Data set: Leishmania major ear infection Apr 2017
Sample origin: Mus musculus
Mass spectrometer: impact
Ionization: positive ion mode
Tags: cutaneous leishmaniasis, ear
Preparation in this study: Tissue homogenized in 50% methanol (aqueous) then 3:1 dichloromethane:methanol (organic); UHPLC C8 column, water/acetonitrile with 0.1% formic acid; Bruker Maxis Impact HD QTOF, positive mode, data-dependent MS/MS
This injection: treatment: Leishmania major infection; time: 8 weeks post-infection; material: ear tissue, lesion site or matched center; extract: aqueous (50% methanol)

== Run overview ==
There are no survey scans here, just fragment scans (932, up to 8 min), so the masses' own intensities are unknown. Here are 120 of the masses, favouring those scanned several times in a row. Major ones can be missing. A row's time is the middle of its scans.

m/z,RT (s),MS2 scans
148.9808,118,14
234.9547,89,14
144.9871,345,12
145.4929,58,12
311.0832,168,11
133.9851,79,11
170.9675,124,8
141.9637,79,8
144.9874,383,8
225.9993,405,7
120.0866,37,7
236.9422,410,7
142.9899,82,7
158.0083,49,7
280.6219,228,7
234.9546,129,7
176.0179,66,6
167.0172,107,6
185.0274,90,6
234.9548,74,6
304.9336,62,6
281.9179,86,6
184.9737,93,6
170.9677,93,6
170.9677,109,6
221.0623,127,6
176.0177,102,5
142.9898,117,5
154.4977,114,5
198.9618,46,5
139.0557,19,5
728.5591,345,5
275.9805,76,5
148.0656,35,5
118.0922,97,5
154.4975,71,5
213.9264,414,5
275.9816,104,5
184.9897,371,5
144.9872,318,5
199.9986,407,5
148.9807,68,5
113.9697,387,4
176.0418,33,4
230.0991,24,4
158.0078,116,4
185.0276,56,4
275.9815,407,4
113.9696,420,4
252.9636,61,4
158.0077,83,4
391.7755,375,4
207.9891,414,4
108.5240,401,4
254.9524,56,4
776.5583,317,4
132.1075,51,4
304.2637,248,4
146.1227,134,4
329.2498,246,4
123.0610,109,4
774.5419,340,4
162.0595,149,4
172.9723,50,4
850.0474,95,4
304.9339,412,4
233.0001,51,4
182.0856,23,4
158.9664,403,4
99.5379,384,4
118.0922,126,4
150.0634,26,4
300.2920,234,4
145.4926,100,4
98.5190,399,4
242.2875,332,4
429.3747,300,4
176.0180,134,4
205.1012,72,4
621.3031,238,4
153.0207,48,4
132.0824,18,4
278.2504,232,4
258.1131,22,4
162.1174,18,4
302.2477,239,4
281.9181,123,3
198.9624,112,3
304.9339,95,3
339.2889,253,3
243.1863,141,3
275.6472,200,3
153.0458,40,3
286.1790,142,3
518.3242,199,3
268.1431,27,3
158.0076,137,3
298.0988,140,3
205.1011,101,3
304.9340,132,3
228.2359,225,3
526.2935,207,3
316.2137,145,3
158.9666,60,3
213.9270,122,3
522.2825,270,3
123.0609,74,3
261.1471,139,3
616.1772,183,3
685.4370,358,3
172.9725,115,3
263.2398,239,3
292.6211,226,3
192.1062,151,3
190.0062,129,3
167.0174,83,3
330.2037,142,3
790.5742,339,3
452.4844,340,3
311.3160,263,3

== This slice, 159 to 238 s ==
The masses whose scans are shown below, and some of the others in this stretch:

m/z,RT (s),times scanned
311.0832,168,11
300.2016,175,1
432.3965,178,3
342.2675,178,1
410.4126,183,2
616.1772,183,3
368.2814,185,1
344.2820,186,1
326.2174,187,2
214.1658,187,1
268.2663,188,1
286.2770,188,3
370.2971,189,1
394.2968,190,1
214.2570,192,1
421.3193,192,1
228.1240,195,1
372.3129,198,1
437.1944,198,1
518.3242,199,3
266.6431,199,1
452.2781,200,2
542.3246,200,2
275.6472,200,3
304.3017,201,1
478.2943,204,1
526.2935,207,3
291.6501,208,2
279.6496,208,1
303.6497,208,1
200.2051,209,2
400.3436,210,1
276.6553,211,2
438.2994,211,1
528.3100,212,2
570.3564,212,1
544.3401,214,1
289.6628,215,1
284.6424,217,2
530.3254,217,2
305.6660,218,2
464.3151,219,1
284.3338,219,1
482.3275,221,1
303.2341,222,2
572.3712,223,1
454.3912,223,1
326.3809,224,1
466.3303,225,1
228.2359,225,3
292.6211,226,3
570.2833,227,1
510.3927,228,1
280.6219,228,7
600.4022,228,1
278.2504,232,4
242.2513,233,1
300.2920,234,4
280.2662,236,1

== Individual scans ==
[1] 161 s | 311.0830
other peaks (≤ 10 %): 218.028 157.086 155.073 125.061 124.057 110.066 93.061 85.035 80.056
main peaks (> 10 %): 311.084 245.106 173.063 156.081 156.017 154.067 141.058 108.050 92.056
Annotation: [M+H]+ of C12H14N4O4S, probably Sulfadimethoxine, COc1cc(NS(=O)(=O)c2ccc(N)cc2)nc(OC)n1. Likely class: Benzene and substituted derivatives.
Candidates for C12H14N4O4S [M+H]+, with the chance of each:
- Sulfadimethoxine, COc1cc(NS(=O)(=O)c2ccc(N)cc2)nc(OC)n1 (0.80)
- Sulfadoxine, COc1ncnc(NS(=O)(=O)c2ccc(N)cc2)c1OC (0.08)
- sulphamoprine, COc1cc(OC)nc(NS(=O)(=O)c2ccc(N)cc2)n1 (0.07)
- not listed (0.05)
Assigned peaks:
- 125.061 C7H9O2+
- 154.067 C11H8N+
- 156.081 C11H10N+
- 218.028 C11H8NO2S+ (loss of CH7N3O2)
- 245.106 C12H13N4O2+ (loss of H2O2S)
- 311.084 C12H15N4O4S+ (precursor)

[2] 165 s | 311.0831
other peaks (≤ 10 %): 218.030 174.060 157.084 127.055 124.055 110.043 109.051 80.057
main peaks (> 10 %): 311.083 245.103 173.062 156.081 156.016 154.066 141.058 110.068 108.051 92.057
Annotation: [M+H]+ of C12H14N4O4S, probably Sulfadimethoxine, COc1cc(NS(=O)(=O)c2ccc(N)cc2)nc(OC)n1.

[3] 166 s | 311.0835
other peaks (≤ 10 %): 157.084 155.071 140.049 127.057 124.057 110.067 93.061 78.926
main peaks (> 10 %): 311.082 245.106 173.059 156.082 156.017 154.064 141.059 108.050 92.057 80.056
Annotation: [M+H]+ of C12H14N4O4S, probably Sulfadimethoxine, COc1cc(NS(=O)(=O)c2ccc(N)cc2)nc(OC)n1.

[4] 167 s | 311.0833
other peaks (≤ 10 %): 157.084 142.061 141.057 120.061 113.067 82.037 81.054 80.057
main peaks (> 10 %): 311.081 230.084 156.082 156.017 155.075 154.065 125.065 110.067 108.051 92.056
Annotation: Small ions: 156.082 C11H10N+, 142.061 C5H8N3O2+. Formula: undetermined. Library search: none.

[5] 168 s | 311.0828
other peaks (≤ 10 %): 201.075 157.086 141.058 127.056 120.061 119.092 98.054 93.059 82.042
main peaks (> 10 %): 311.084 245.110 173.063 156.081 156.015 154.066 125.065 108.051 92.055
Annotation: [M+H]+ of C12H14N4O4S, probably Sulfadimethoxine, COc1cc(NS(=O)(=O)c2ccc(N)cc2)nc(OC)n1.

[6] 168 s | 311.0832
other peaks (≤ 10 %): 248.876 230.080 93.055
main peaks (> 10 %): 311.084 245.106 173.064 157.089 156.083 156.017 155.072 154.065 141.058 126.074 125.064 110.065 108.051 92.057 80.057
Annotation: [M+H]+ of C12H14N4O4S, probably Sulfadimethoxine, COc1cc(NS(=O)(=O)c2ccc(N)cc2)nc(OC)n1.

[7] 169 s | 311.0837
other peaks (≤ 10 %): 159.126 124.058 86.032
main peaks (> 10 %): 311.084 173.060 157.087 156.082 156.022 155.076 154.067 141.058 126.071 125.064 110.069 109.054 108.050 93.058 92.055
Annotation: [M+H]+ of C12H14N4O4S, probably Sulfadimethoxine, COc1cc(NS(=O)(=O)c2ccc(N)cc2)nc(OC)n1.

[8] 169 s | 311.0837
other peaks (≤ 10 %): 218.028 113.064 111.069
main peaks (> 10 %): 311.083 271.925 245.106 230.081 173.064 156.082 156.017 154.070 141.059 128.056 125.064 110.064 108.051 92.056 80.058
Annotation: Small ions: 156.082 C11H10N+. Formula: undetermined. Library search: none.

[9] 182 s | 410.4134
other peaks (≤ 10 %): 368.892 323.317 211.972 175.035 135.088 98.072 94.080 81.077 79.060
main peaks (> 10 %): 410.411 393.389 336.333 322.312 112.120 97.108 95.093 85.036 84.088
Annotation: Tentative composition C25H52N3O+. A better scan would help confirm this.

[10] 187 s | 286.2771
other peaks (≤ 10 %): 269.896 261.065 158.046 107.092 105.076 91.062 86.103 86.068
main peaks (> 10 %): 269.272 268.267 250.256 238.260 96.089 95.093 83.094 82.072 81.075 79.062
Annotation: Precursor loses H2O to 268.267, 2 H2O to 250.256. Formula: undetermined. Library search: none.

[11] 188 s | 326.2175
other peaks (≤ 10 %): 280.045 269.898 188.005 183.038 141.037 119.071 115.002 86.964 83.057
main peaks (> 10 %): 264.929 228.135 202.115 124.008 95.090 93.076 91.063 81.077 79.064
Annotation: Small ions: 119.071 C5H11O3+, 115.002 C4H3O4+. Formula: undetermined. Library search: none.

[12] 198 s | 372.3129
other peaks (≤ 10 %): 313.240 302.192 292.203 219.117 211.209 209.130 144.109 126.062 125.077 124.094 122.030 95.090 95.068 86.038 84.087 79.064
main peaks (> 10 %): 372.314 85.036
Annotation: Tentative composition C21H42NO4+. This spectrum alone may not be enough to confirm it.

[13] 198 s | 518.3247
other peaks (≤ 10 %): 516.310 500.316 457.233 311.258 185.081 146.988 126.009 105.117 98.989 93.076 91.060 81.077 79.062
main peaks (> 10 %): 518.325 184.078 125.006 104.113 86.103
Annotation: Likely formula C26H48NO7P ([M+H]+, ion C26H49NO7P+). Much of the strong signal is not assigned to this ion.

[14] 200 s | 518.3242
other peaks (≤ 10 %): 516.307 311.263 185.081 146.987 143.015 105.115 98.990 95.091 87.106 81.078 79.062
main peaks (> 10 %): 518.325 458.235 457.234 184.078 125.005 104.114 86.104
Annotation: A weak lead: LPC 18:3, C26H48NO7P, [M+H]+. Much of the strong signal is not assigned to this ion.

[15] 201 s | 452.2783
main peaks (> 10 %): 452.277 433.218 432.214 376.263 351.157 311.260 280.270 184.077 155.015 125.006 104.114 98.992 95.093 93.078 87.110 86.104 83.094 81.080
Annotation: Tentative composition C21H43NO7P+.

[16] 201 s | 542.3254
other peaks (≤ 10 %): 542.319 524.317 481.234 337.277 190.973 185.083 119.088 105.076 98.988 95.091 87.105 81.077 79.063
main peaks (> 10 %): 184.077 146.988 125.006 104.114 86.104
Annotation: A weak lead: LPC 20:5, C28H48NO7P, [M+H]+. Much of the strong signal is not assigned to this ion.

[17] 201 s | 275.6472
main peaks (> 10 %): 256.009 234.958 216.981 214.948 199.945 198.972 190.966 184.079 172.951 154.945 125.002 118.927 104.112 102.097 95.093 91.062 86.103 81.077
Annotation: Formula: undetermined. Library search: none.

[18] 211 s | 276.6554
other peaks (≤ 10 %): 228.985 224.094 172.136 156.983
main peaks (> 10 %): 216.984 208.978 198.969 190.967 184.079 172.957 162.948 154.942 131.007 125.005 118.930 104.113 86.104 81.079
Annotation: Likely inorganic or metal-containing ion. A better scan would help confirm this.

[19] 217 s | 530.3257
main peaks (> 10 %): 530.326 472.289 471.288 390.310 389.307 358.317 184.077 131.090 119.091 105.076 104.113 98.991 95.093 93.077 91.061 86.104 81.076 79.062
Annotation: Composition C27H49NO7P+; not identified further. A better scan would help confirm this.

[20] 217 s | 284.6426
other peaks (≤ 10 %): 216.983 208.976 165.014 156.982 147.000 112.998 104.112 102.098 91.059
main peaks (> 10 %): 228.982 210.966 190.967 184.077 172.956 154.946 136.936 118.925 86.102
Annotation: Likely inorganic or metal-containing ion.

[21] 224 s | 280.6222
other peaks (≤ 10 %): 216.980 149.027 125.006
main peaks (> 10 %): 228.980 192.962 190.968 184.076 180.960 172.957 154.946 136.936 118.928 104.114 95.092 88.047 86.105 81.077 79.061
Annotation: Likely inorganic or metal-containing ion.

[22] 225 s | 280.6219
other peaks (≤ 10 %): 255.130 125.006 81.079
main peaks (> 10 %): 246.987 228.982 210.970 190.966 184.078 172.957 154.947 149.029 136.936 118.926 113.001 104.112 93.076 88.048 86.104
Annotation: Likely inorganic or metal-containing ion.

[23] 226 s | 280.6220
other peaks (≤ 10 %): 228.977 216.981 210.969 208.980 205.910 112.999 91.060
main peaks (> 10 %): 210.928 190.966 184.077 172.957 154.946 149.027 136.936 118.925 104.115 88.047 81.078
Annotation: Likely inorganic or metal-containing ion.

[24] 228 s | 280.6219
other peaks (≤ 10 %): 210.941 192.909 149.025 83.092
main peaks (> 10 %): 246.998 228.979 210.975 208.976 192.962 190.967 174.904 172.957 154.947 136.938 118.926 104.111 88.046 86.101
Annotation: Likely inorganic or metal-containing ion.

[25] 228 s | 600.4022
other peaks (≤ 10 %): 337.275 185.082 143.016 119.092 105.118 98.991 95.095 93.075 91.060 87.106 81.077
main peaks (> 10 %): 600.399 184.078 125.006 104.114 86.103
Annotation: Likely formula C32H58NO7P ([M+H]+, ion C32H59NO7P+). Much of the strong signal is not assigned to this ion.

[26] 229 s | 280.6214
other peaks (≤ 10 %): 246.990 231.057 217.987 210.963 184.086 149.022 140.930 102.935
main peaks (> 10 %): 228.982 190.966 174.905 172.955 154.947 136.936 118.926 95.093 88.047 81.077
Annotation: Likely inorganic or metal-containing ion.

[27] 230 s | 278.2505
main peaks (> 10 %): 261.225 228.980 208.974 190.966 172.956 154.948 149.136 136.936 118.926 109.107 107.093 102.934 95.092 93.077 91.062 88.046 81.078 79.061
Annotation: Tentative composition C18H32NO+. A better scan would help confirm this. Much of the strong signal is not assigned to this ion.

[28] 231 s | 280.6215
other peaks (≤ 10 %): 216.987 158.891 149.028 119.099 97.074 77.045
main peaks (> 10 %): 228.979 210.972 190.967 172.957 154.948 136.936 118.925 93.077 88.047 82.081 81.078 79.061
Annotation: Likely inorganic or metal-containing ion. A better scan would help confirm this.

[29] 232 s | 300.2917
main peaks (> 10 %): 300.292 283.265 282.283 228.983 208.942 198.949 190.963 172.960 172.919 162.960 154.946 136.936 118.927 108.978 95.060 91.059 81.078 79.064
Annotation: Precursor loses NH3 to 283.265, H2O to 282.283. Formula: undetermined. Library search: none.

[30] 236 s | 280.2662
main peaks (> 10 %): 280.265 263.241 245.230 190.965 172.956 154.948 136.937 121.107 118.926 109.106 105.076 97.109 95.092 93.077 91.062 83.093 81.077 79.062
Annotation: Precursor loses NH3 to 263.241, H2O + NH3 to 245.230. Formula: undetermined. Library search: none.

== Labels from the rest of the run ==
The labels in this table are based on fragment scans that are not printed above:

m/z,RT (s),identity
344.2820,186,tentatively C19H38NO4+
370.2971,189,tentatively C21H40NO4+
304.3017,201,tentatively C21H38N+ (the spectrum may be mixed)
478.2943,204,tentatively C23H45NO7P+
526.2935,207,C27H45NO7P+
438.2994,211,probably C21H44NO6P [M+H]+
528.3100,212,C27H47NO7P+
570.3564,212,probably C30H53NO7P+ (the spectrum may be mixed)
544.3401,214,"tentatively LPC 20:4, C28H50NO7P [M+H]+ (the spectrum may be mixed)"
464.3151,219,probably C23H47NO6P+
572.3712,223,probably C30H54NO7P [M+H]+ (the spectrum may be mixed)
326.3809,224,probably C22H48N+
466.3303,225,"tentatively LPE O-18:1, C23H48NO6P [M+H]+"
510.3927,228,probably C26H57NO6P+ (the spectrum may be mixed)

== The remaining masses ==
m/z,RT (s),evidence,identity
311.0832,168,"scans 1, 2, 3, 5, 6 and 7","likely Sulfadimethoxine, C12H14N4O4S [M+H]+, often an added standard"
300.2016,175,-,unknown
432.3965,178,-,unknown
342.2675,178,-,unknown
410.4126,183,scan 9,tentatively C25H52N3O+
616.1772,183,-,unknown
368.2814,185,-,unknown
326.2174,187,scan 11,unknown
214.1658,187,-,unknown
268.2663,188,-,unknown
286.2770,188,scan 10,unknown
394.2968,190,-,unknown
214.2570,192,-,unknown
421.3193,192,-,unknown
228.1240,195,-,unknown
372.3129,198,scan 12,tentatively C21H42NO4+
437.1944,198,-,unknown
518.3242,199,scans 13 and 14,"tentatively LPC 18:3, C26H48NO7P [M+H]+ (the spectrum may be mixed)"
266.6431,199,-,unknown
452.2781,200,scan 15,tentatively C21H43NO7P+
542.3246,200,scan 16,"tentatively LPC 20:5, C28H48NO7P [M+H]+ (the spectrum may be mixed)"
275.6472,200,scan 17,unknown
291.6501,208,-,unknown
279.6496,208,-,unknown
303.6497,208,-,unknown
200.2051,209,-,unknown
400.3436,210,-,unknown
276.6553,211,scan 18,probably an inorganic or metal-containing ion
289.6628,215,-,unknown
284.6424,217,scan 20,probably an inorganic or metal-containing ion
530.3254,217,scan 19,probably C27H49NO7P+
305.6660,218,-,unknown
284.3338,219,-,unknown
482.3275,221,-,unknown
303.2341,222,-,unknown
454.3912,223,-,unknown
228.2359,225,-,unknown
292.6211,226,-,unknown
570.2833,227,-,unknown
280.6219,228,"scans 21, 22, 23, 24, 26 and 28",probably an inorganic or metal-containing ion
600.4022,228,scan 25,probably C32H58NO7P [M+H]+ (the spectrum may be mixed)
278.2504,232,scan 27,tentatively C18H32NO+ (the spectrum may be mixed)
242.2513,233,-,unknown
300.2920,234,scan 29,unknown
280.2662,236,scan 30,unknown